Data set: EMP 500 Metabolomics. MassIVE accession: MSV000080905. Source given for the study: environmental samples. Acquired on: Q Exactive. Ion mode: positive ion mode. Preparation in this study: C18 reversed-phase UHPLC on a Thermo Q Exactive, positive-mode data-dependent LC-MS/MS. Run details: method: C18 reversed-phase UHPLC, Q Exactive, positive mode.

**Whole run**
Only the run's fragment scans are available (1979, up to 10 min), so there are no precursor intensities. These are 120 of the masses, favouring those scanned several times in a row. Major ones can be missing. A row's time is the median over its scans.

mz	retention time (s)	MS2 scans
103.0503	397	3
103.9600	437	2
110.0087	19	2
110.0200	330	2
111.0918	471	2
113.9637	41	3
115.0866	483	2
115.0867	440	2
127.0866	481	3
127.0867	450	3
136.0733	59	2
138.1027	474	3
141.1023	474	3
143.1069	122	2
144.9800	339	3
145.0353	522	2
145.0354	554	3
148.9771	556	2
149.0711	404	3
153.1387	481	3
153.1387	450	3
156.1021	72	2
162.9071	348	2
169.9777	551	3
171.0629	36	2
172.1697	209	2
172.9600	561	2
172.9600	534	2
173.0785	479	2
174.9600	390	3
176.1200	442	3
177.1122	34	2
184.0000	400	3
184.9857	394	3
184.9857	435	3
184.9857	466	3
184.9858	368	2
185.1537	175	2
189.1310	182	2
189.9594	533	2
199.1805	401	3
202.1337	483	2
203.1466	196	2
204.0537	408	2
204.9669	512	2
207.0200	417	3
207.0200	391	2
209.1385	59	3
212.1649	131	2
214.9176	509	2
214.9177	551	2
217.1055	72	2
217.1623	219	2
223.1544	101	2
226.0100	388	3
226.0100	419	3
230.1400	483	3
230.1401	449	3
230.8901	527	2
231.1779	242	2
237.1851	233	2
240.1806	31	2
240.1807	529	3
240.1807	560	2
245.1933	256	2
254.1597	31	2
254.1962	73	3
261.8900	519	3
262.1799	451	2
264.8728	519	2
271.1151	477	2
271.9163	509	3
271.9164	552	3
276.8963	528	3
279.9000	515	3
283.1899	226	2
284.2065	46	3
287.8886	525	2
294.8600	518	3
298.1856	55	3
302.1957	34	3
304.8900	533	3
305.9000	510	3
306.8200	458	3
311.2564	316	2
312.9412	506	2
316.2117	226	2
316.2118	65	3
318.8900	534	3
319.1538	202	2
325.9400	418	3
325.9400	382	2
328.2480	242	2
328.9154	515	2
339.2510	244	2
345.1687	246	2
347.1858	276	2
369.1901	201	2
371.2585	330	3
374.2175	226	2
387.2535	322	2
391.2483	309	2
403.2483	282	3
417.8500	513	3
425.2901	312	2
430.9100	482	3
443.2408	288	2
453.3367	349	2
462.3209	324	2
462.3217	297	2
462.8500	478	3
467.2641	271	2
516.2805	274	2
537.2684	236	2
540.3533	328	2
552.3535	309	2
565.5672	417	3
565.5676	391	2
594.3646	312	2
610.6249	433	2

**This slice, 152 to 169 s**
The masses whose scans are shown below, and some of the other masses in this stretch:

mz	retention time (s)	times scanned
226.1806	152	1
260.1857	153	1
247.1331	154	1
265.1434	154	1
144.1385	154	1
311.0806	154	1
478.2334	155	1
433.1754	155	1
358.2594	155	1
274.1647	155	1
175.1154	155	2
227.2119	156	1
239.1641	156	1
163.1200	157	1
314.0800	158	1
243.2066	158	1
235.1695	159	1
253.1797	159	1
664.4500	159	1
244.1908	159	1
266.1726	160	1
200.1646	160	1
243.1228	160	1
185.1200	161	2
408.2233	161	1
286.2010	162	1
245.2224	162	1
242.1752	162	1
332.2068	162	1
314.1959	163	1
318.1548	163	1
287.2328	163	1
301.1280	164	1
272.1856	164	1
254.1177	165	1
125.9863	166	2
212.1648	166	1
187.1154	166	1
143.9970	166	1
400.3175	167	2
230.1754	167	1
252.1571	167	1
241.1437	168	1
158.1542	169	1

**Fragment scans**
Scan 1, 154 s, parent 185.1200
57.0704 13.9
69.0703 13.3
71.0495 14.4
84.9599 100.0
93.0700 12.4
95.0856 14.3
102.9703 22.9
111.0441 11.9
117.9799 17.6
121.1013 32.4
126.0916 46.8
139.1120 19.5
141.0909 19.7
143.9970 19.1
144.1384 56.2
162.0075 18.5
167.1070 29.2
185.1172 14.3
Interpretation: No confident match or formula.

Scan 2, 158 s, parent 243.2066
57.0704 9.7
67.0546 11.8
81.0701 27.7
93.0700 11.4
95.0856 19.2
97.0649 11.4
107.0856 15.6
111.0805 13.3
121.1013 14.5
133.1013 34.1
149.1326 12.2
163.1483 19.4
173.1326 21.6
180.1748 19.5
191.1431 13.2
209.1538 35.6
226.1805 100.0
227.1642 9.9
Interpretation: The ion is C13H27N2O2+. This ion alone may not settle the call. (p = 0.91).
Assigned peaks:
  57.0704 C4H9+ (loss of C9H18N2O2)
  67.0546 C5H7+ (loss of C8H20N2O2)
  81.0701 C6H9+ (loss of C7H18N2O2)
  93.0700 C7H9+
  95.0856 C7H11+ (loss of C6H16N2O2)
  97.0649 C6H9O+ (loss of C7H18N2O)
  107.0856 C8H11+
  111.0805 C7H11O+ (loss of C6H16N2O)
  121.1013 C9H13+
  133.1013 C10H13+
  149.1326 C11H17+
  163.1483 C12H19+
  180.1748 C12H22N+ (loss of CH5NO2)
  226.1805 C13H24NO2+ (loss of NH3)

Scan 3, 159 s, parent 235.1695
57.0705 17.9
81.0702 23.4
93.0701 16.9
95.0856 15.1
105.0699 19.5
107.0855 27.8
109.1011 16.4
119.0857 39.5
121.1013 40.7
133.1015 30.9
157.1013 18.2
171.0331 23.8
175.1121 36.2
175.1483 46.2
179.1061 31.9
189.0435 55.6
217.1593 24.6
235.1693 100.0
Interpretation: The ion is C15H23O2+. (p = 1.00).
Assigned peaks:
  57.0705 C4H9+ (loss of C11H14O2)
  81.0702 C6H9+ (loss of C9H14O2)
  93.0701 C7H9+ (loss of C8H14O2)
  95.0856 C7H11+ (loss of C8H12O2)
  105.0699 C8H9+ (loss of C7H14O2)
  107.0855 C8H11+ (loss of C7H12O2)
  109.1011 C8H13+ (loss of C7H10O2)
  119.0857 C9H11+ (loss of C6H12O2)
  121.1013 C9H13+ (loss of C6H10O2)
  133.1015 C10H13+ (loss of C5H10O2)
  157.1013 C12H13+
  175.1121 C12H15O+ (loss of C3H8O)
  175.1483 C13H19+ (loss of C2H4O2)
  179.1061 C11H15O2+ (loss of C4H8)
  217.1593 C15H21O+ (loss of H2O)
  235.1693 C15H23O2+ precursor

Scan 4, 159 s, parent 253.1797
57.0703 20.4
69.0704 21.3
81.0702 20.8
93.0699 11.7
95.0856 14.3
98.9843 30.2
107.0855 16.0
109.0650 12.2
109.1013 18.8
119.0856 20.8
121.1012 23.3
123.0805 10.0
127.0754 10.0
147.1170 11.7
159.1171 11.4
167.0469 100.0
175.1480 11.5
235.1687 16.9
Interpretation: Likely formula C15H24O3 ([M+H]+, ion C15H25O3+). (p = 0.90).
Chance of each structure for C15H24O3 [M+H]+:
  7-methylidene-10-oxo-4-propan-2-ylundec-5-enoic acid, C=C(C=CC(CCC(=O)O)C(C)C)CCC(C)=O: 0.20
  tricinonoic acid, C=C(C=CC(CCC(C)=O)C(C)C)CCC(=O)O: 0.07
  other: 0.73
Assigned peaks:
  57.0703 C4H9+ (loss of C11H16O3)
  69.0704 C5H9+ (loss of C10H16O3)
  81.0702 C6H9+ (loss of C9H16O3)
  93.0699 C7H9+ (loss of C8H16O3)
  95.0856 C7H11+ (loss of C8H14O3)
  107.0855 C8H11+ (loss of C7H14O3)
  109.0650 C7H9O+ (loss of C8H16O2)
  109.1013 C8H13+ (loss of C7H12O3)
  119.0856 C9H11+ (loss of C6H14O3)
  121.1012 C9H13+ (loss of C6H12O3)
  123.0805 C8H11O+ (loss of C7H14O2)
  127.0754 C7H11O2+ (loss of C8H14O)
  147.1170 C11H15+ (loss of C4H10O3)
  159.1171 C12H15+
  175.1480 C13H19+ (loss of C2H6O3)
  235.1687 C15H23O2+ (loss of H2O)

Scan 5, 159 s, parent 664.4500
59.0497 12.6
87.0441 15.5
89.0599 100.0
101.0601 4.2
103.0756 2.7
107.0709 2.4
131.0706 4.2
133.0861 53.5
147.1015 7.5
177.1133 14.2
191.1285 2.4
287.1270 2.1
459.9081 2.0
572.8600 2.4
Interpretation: Likely formula C30H62O14 ([M+NH4]+, ion C30H66NO14+). (p = 0.97).
Assigned peaks:
  59.0497 C3H7O+
  87.0441 C4H7O2+
  89.0599 C4H9O2+
  101.0601 C5H9O2+
  131.0706 C6H11O3+
  133.0861 C6H13O3+
  147.1015 C7H15O3+
  177.1133 C8H17O4+

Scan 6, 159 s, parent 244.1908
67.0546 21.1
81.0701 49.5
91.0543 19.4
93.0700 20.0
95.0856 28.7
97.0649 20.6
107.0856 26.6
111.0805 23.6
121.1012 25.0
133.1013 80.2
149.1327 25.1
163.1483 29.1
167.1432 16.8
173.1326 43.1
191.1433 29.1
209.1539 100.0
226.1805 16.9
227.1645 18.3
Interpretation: Likely formula C13H22O3 ([M+NH4]+, ion C13H26NO3+). (p = 0.94).
Chance of each structure for C13H22O3 [M+NH4]+:
  tridecane-2,7,12-trione, CC(=O)CCCCC(=O)CCCCC(C)=O: 0.28
  other: 0.72
Assigned peaks:
  67.0546 C5H7+ (loss of C8H19NO3)
  81.0701 C6H9+ (loss of C7H17NO3)
  91.0543 C7H7+
  93.0700 C7H9+
  95.0856 C7H11+ (loss of C6H15NO3)
  97.0649 C6H9O+ (loss of C7H17NO2)
  107.0856 C8H11+
  111.0805 C7H11O+ (loss of C6H15NO2)
  121.1012 C9H13+
  133.1013 C10H13+
  149.1327 C11H17+
  163.1483 C12H19+
  167.1432 C11H19O+ (loss of C2H7NO2)
  173.1326 C13H17+
  191.1433 C13H19O+ (loss of 2 H2O + NH3)
  209.1539 C13H21O2+ (loss of H2O + NH3)
  226.1805 C13H24NO2+ (loss of H2O)
  227.1645 C13H23O3+ (loss of NH3)

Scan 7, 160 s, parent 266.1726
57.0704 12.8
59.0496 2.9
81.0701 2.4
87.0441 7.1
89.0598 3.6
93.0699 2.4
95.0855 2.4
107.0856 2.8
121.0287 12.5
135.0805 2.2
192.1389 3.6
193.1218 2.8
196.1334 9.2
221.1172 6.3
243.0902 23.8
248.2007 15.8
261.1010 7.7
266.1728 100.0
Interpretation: The ion is C13H25NNaO3+. This ion alone may not settle the call.

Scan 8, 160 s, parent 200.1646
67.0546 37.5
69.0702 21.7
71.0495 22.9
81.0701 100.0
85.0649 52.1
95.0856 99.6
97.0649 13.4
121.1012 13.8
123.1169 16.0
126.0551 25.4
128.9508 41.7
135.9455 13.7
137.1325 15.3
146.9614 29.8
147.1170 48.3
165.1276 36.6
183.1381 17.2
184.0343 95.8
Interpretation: The ion is C11H22NO2+. (p = 0.96).
Assigned peaks:
  67.0546 C5H7+ (loss of C6H15NO2)
  69.0702 C5H9+ (loss of C6H13NO2)
  71.0495 C4H7O+ (loss of C7H15NO)
  81.0701 C6H9+ (loss of C5H13NO2)
  85.0649 C5H9O+ (loss of C6H13NO)
  95.0856 C7H11+ (loss of C4H11NO2)
  97.0649 C6H9O+ (loss of C5H13NO)
  121.1012 C9H13+
  123.1169 C9H15+ (loss of C2H7NO2)
  137.1325 C10H17+ (loss of CH5NO2)
  147.1170 C11H15+ (loss of 2 H2O + NH3)
  165.1276 C11H17O+ (loss of H2O + NH3)
  183.1381 C11H19O2+ (loss of NH3)

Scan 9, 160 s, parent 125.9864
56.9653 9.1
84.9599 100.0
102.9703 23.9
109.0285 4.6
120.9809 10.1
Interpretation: Reads as calcium adduct ion (CaC3H4NO2+). (p = 0.65)

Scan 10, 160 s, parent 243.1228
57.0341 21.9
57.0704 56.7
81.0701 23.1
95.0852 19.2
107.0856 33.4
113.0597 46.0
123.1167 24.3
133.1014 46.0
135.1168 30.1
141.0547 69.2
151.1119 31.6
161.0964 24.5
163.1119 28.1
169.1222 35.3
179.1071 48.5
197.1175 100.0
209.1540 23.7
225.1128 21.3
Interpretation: Likely formula C12H18O5 ([M+H]+, ion C12H19O5+). (p = 0.87).
Assigned peaks:
  57.0341 C3H5O+ (loss of C9H14O4)
  57.0704 C4H9+ (loss of C8H10O5)
  81.0701 C6H9+ (loss of C6H10O5)
  95.0852 C7H11+ (loss of C5H8O5)
  107.0856 C8H11+ (loss of C4H8O5)
  113.0597 C6H9O2+ (loss of C6H10O3)
  123.1167 C9H15+ (loss of C3H4O5)
  133.1014 C10H13+ (loss of C2H6O5)
  135.1168 C10H15+ (loss of C2H4O5)
  141.0547 C7H9O3+ (loss of C5H10O2)
  151.1119 C10H15O+ (loss of C2H4O4)
  161.0964 C11H13O+
  163.1119 C11H15O+ (loss of CH4O4)
  169.1222 C10H17O2+ (loss of C2H2O3)
  179.1071 C11H15O2+ (loss of CH2O2 + H2O)
  197.1175 C11H17O3+ (loss of CH2O2)
  225.1128 C12H17O4+ (loss of H2O)

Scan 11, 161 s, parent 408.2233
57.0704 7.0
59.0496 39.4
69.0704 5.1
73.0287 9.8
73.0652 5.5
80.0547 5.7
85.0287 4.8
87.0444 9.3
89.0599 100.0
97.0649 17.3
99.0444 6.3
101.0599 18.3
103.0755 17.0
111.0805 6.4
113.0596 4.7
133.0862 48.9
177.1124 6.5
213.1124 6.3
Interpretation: Tentative composition C18H34NO9+.
Assigned peaks:
  57.0704 C4H9+
  59.0496 C3H7O+
  69.0704 C5H9+
  73.0287 C3H5O2+
  73.0652 C4H9O+
  85.0287 C4H5O2+
  87.0444 C4H7O2+
  89.0599 C4H9O2+
  97.0649 C6H9O+
  99.0444 C5H7O2+
  101.0599 C5H9O2+
  103.0755 C5H11O2+
  111.0805 C7H11O+
  113.0596 C6H9O2+
  133.0862 C6H13O3+
  177.1124 C8H17O4+
  213.1124 C11H17O4+ (loss of C7H17NO5)

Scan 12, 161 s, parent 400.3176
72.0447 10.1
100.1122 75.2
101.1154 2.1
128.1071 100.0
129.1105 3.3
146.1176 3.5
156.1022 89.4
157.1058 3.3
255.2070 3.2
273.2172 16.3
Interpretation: Likely formula C21H41N3O4 ([M+H]+, ion C21H42N3O4+). (p = 0.80).
Assigned peaks:
  72.0447 C3H6NO+
  100.1122 C6H14N+
  128.1071 C7H14NO+
  156.1022 C8H14NO2+
  273.2172 C14H29N2O3+ (loss of C7H13NO)

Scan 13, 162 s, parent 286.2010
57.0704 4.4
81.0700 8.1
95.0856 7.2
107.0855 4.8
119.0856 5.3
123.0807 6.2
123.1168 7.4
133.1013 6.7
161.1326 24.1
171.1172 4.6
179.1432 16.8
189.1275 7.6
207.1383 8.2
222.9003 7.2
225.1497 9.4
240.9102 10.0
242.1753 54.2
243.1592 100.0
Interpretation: Tentative composition C15H28NO4+. (p = 0.72).
Assigned peaks:
  57.0704 C4H9+
  81.0700 C6H9+
  95.0856 C7H11+ (loss of C8H17NO4)
  107.0855 C8H11+ (loss of C7H17NO4)
  119.0856 C9H11+
  123.0807 C8H11O+ (loss of C7H17NO3)
  123.1168 C9H15+ (loss of C6H13NO4)
  133.1013 C10H13+
  161.1326 C12H17+
  171.1172 C13H15+
  179.1432 C12H19O+ (loss of C3H9NO3)
  189.1275 C13H17O+
  207.1383 C13H19O2+
  225.1497 C13H21O3+ (loss of C2H7NO)
  242.1753 C13H24NO3+ (loss of C2H4O)
  243.1592 C13H23O4+ (loss of C2H5N)

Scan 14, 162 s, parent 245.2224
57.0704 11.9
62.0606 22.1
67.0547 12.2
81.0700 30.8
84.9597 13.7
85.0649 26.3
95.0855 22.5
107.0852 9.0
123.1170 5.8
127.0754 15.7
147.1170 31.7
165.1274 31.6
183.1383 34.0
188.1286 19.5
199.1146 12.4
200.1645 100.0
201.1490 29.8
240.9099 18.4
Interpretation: Tentative composition C13H29N2O2+. This ion alone may not settle the call. (p = 0.69).
Assigned peaks:
  57.0704 C4H9+ (loss of C9H20N2O2)
  62.0606 C2H8NO+ (loss of C11H21NO)
  67.0547 C5H7+
  81.0700 C6H9+
  85.0649 C5H9O+ (loss of C8H20N2O)
  95.0855 C7H11+
  107.0852 C8H11+
  123.1170 C9H15+
  127.0754 C7H11O2+
  200.1645 C11H22NO2+ (loss of C2H7N)

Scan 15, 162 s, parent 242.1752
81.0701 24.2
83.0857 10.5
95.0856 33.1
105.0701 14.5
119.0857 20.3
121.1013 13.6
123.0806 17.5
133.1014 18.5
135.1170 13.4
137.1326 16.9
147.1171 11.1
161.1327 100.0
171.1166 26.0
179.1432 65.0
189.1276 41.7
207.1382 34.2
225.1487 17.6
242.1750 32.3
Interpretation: The ion is C13H24NO3+. (p = 1.00).
Assigned peaks:
  81.0701 C6H9+ (loss of C7H15NO3)
  83.0857 C6H11+ (loss of C7H13NO3)
  95.0856 C7H11+ (loss of C6H13NO3)
  105.0701 C8H9+
  119.0857 C9H11+
  121.1013 C9H13+ (loss of C4H11NO3)
  123.0806 C8H11O+ (loss of C5H13NO2)
  133.1014 C10H13+
  135.1170 C10H15+ (loss of C3H9NO3)
  137.1326 C10H17+ (loss of C3H7NO3)
  147.1171 C11H15+
  161.1327 C12H17+
  171.1166 C13H15+
  179.1432 C12H19O+ (loss of CH5NO2)
  189.1276 C13H17O+ (loss of 2 H2O + NH3)
  207.1382 C13H19O2+ (loss of H2O + NH3)
  225.1487 C13H21O3+ (loss of NH3)
  242.1750 C13H24NO3+ precursor

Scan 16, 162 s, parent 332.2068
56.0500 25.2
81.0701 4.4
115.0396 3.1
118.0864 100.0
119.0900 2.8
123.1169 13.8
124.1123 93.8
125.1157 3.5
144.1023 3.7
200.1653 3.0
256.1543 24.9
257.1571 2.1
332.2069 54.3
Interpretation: Likely formula C16H29NO6 ([M+H]+, ion C16H30NO6+). (p = 0.84).
Assigned peaks:
  56.0500 C3H6N+
  81.0701 C6H9+
  118.0864 C5H12NO2+
  123.1169 C9H15+
  124.1123 C8H14N+
  256.1543 C13H22NO4+ (loss of C3H8O2)
  332.2069 C16H30NO6+ precursor

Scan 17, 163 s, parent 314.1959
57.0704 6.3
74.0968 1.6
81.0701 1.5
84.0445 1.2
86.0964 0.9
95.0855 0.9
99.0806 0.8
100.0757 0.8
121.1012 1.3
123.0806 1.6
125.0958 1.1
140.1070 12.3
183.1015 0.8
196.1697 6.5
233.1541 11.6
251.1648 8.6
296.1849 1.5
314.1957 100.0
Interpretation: Likely formula C16H27NO5 ([M+H]+, ion C16H28NO5+). (p = 0.83).
Assigned peaks:
  57.0704 C4H9+
  74.0968 C4H12N+
  81.0701 C6H9+
  84.0445 C4H6NO+
  86.0964 C5H12N+
  95.0855 C7H11+
  99.0806 C6H11O+
  100.0757 C5H10NO+
  121.1012 C9H13+ (loss of C7H15NO5)
  123.0806 C8H11O+ (loss of C8H17NO4)
  125.0958 C8H13O+ (loss of C8H15NO4)
  140.1070 C8H14NO+ (loss of C8H14O4)
  183.1015 C10H15O3+ (loss of C6H13NO2)
  196.1697 C12H22NO+ (loss of C4H6O4)
  233.1541 C15H21O2+
  251.1648 C15H23O3+ (loss of CH5NO2)
  296.1849 C16H26NO4+ (loss of H2O)
  314.1957 C16H28NO5+ precursor

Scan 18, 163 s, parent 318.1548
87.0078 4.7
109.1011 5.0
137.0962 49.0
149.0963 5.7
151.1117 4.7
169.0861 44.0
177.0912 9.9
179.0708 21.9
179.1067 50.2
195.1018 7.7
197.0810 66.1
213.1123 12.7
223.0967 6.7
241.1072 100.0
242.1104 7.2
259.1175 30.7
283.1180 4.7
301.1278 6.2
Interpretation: Likely formula C14H20O7 ([M+NH4]+, ion C14H24NO7+). (p = 1.00).
Assigned peaks:
  87.0078 C3H3O3+
  109.1011 C8H13+
  137.0962 C9H13O+ (loss of C5H11NO6)
  149.0963 C10H13O+ (loss of C4H11NO6)
  151.1117 C10H15O+ (loss of C4H9NO6)
  169.0861 C9H13O3+ (loss of C5H11NO4)
  177.0912 C11H13O2+
  179.1067 C11H15O2+ (loss of C3H9NO5)
  195.1018 C11H15O3+ (loss of C3H9NO4)
  197.0810 C10H13O4+ (loss of C4H11NO3)
  213.1123 C11H17O4+ (loss of C3H7NO3)
  223.0967 C12H15O4+
  241.1072 C12H17O5+ (loss of C2H7NO2)
  259.1175 C12H19O6+ (loss of C2H5NO)
  283.1180 C14H19O6+ (loss of H2O + NH3)
  301.1278 C14H21O7+ (loss of NH3)

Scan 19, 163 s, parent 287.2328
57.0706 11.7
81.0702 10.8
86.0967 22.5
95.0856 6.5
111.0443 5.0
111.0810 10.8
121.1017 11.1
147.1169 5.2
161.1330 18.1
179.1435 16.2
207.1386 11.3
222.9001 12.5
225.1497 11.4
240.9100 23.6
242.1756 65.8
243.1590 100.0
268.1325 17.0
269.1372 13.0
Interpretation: Neutral losses: C2H7N to 242.1756. Small ions: 111.0810 C7H11O+, 95.0856 C7H11+, 86.0967 C5H12N+, 81.0702 C6H9+, 57.0706 C4H9+. Often a marker: 86.0967 (leucine or isoleucine immonium); isomers are possible.

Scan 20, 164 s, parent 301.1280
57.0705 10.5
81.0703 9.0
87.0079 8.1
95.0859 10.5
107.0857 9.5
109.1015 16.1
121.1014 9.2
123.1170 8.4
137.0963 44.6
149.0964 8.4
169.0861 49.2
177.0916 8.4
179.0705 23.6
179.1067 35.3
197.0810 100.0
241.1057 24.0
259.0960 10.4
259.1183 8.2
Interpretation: Comes out with scan 18, and together they fit one molecule, C14H20O7, as [M+NH4]+ there and [M+H]+ here. So this ion is probably C14H21O7+.
Assigned peaks:
  57.0705 C4H9+
  81.0703 C6H9+
  87.0079 C3H3O3+
  95.0859 C7H11+
  107.0857 C8H11+ (loss of C6H10O7)
  109.1015 C8H13+ (loss of C6H8O7)
  121.1014 C9H13+ (loss of C5H8O7)
  123.1170 C9H15+ (loss of C5H6O7)
  137.0963 C9H13O+ (loss of C5H8O6)
  149.0964 C10H13O+ (loss of C4H8O6)
  169.0861 C9H13O3+ (loss of C5H8O4)
  177.0916 C11H13O2+ (loss of C3H8O5)
  179.0705 C10H11O3+ (loss of C4H10O4)
  179.1067 C11H15O2+ (loss of C3H6O5)
  197.0810 C10H13O4+ (loss of C4H8O3)
  241.1057 C12H17O5+ (loss of C2H4O2)
  259.1183 C12H19O6+ (loss of C2H2O)

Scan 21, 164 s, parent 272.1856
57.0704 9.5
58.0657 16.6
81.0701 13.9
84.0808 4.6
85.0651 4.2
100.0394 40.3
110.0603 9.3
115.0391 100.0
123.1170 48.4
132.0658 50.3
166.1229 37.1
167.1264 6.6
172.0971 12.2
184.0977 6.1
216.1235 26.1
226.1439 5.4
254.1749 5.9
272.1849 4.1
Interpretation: Likely formula C14H25NO4 ([M+H]+, ion C14H26NO4+). (p = 0.97).
Chance of each structure for C14H25NO4 [M+H]+:
  COC(=O)CCC(=O)N1C(C)(C)CC(O)CC1(C)C (in silico): 0.18
  COC(=O)CCC(=O)OC1CC(C)(C)NC(C)(C)C1: 0.03
  other: 0.79
Assigned peaks:
  57.0704 C4H9+
  58.0657 C3H8N+
  81.0701 C6H9+ (loss of C8H17NO4)
  84.0808 C5H10N+ (loss of C9H16O4)
  85.0651 C5H9O+ (loss of C9H17NO3)
  100.0394 C4H6NO2+ (loss of C10H20O2)
  110.0603 C6H8NO+ (loss of C8H18O3)
  115.0391 C5H7O3+ (loss of C9H19NO)
  123.1170 C9H15+ (loss of C5H11NO4)
  132.0658 C5H10NO3+ (loss of C9H16O)
  166.1229 C10H16NO+ (loss of C4H10O3)
  172.0971 C8H14NO3+ (loss of C6H12O)
  184.0977 C9H14NO3+ (loss of C5H12O)
  216.1235 C10H18NO4+ (loss of C4H8)
  226.1439 C12H20NO3+ (loss of C2H6O)
  254.1749 C14H24NO3+ (loss of H2O)
  272.1849 C14H26NO4+ precursor

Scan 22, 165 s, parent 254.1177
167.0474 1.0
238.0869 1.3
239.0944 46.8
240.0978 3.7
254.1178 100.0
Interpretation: Likely formula C16H15NO2 ([M+H]+, ion C16H16NO2+). (p = 0.77).
Assigned peaks:
  239.0944 C15H13NO2+•
  254.1178 C16H16NO2+ precursor

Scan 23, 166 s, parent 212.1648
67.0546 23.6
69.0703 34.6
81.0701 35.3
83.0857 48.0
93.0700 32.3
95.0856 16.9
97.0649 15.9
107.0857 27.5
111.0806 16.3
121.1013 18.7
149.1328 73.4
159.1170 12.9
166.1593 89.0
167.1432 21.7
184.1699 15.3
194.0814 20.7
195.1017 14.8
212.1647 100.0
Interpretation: Level 3: related to the [M+H-H2O]+ ion of Dodecanedioic acid, O=C(O)CCCCCCCCCCC(=O)O, with +HN -O (-0.9840 Da). 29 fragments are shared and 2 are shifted. Ion formula C12H22NO2+. The scaffold is a hypothesis.
Assigned peaks:
  67.0546 C5H7+ (loss of C7H15NO2)
  69.0703 C5H9+ (loss of C7H13NO2)
  81.0701 C6H9+ (loss of C6H13NO2)
  83.0857 C6H11+ (loss of C6H11NO2)
  93.0700 C7H9+ (loss of C5H13NO2)
  95.0856 C7H11+ (loss of C5H11NO2)
  97.0649 C6H9O+ (loss of C6H13NO)
  107.0857 C8H11+ (loss of C4H11NO2)
  111.0806 C7H11O+ (loss of C5H11NO)
  121.1013 C9H13+ (loss of C3H9NO2)
  149.1328 C11H17+ (loss of CH5NO2)
  159.1170 C12H15+ (loss of 2 H2O + NH3)
  166.1593 C11H20N+ (loss of CH2O2)
  167.1432 C11H19O+ (loss of CH3NO)
  212.1647 C12H22NO2+ precursor

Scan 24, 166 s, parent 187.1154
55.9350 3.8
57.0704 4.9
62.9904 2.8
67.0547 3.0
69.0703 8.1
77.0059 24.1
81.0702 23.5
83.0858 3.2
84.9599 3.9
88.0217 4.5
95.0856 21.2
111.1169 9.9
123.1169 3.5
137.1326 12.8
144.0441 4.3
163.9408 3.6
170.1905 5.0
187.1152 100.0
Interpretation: The ion is C10H19OS+. (p = 0.99).
Assigned peaks:
  57.0704 C4H9+ (loss of C6H10OS)
  62.9904 CH3OS+ (loss of C9H16)
  67.0547 C5H7+ (loss of C5H12OS)
  69.0703 C5H9+ (loss of C5H10OS)
  77.0059 C2H5OS+ (loss of C8H14)
  81.0702 C6H9+ (loss of C4H10OS)
  83.0858 C6H11+ (loss of C4H8OS)
  95.0856 C7H11+ (loss of C3H8OS)
  111.1169 C8H15+ (loss of C2H4OS)
  123.1169 C9H15+ (loss of CH4OS)
  137.1326 C10H17+ (loss of H2OS)
  187.1152 C10H19OS+ precursor

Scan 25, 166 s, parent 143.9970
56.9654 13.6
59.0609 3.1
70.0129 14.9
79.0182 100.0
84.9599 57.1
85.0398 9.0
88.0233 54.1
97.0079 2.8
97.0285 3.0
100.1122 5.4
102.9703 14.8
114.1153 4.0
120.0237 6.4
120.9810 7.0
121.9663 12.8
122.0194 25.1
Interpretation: Small ions: 79.0182 C5H3O+.

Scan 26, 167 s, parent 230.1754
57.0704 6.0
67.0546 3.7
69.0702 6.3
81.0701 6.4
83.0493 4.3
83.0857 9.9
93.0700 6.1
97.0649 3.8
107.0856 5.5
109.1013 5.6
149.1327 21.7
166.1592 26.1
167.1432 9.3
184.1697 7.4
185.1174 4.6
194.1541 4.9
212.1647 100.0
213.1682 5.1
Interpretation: Likely formula C12H23NO3 ([M+H]+, ion C12H24NO3+). (p = 0.97).
Chance of each structure for C12H23NO3 [M+H]+:
  12-amino-12-oxododecanoic acid, NC(=O)CCCCCCCCCCC(=O)O (in silico): 0.21
  other: 0.79
Assigned peaks:
  57.0704 C4H9+ (loss of C8H15NO3)
  69.0702 C5H9+ (loss of C7H15NO3)
  81.0701 C6H9+ (loss of C6H15NO3)
  83.0493 C5H7O+ (loss of C7H17NO2)
  83.0857 C6H11+ (loss of C6H13NO3)
  93.0700 C7H9+
  107.0856 C8H11+
  109.1013 C8H13+ (loss of C4H11NO3)
  149.1327 C11H17+
  166.1592 C11H20N+ (loss of CH2O2 + H2O)
  167.1432 C11H19O+ (loss of CH5NO2)
  184.1697 C11H22NO+ (loss of CH2O2)
  185.1174 C10H17O3+ (loss of C2H7N)
  194.1541 C12H20NO+ (loss of 2 H2O)
  212.1647 C12H22NO2+ (loss of H2O)

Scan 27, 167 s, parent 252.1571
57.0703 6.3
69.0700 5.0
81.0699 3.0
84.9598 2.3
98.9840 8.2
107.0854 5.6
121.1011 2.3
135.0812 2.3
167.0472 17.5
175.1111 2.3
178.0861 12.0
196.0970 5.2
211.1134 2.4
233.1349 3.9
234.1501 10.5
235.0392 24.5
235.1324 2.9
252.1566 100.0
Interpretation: Appears at about the same time as scan 26, and together they fit one molecule, C12H23NO3, as [M+H]+ there and [M+Na]+ here. That would make the ion C12H23NNaO3+.

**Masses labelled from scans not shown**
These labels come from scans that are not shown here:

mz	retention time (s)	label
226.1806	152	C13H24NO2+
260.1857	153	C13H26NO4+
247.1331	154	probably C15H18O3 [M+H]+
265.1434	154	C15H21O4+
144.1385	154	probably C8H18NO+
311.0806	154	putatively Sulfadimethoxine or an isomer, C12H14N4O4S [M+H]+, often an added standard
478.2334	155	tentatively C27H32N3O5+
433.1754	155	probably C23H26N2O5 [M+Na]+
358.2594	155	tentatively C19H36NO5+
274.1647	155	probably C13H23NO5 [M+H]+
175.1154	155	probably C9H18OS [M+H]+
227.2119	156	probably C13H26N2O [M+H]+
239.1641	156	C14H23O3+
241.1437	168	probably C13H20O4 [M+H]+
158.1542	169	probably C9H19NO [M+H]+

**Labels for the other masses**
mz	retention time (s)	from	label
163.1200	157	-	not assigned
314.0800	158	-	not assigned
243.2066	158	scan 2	probably C13H27N2O2+
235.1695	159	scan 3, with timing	probably [M+H-H2O]+ of the molecule that gives 253.1797 (C15H24O3)
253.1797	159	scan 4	probably C15H24O3 [M+H]+
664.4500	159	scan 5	probably C30H62O14 [M+NH4]+
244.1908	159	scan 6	probably C13H22O3 [M+NH4]+
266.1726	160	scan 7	probably C13H25NNaO3+
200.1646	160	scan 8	C11H22NO2+
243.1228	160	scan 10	probably C12H18O5 [M+H]+
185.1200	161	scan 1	not assigned
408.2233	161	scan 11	tentatively C18H34NO9+
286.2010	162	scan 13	tentatively C15H28NO4+
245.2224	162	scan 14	tentatively C13H29N2O2+
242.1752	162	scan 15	C13H24NO3+
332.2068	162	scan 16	probably C16H29NO6 [M+H]+
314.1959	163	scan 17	probably C16H27NO5 [M+H]+
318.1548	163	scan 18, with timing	probably [M+NH4]+ of the molecule that gives 301.1280 (C14H20O7)
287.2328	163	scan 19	not assigned
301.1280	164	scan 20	probably C14H20O7 [M+H]+
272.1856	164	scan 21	probably C14H25NO4 [M+H]+
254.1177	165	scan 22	probably C16H15NO2 [M+H]+
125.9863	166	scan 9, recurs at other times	probably a calcium adduct ion (perhaps background, or a peak's tail)
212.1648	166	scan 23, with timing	probably [M+H-H2O]+ of the molecule that gives 230.1754 (C12H23NO3)
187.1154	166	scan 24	C10H19OS+
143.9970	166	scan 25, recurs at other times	not assigned (perhaps background, or a peak's tail)
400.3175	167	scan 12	probably C21H41N3O4 [M+H]+
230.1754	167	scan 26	probably C12H23NO3 [M+H]+
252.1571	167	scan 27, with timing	probably [M+Na]+ of the molecule that gives 230.1754 (C12H23NO3)

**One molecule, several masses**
- At 159 s, 2 masses probably come from one molecule, C15H24O3: 253.1797 [M+H]+ and 235.1695 [M+H-H2O]+.
- At 164 s, 2 masses probably come from one molecule, C14H20O7: 301.1280 [M+H]+ and 318.1548 [M+NH4]+.
- At 167 s, 3 masses probably come from one molecule, C12H23NO3: 230.1754 [M+H]+, 252.1571 [M+Na]+ and 212.1648 [M+H-H2O]+.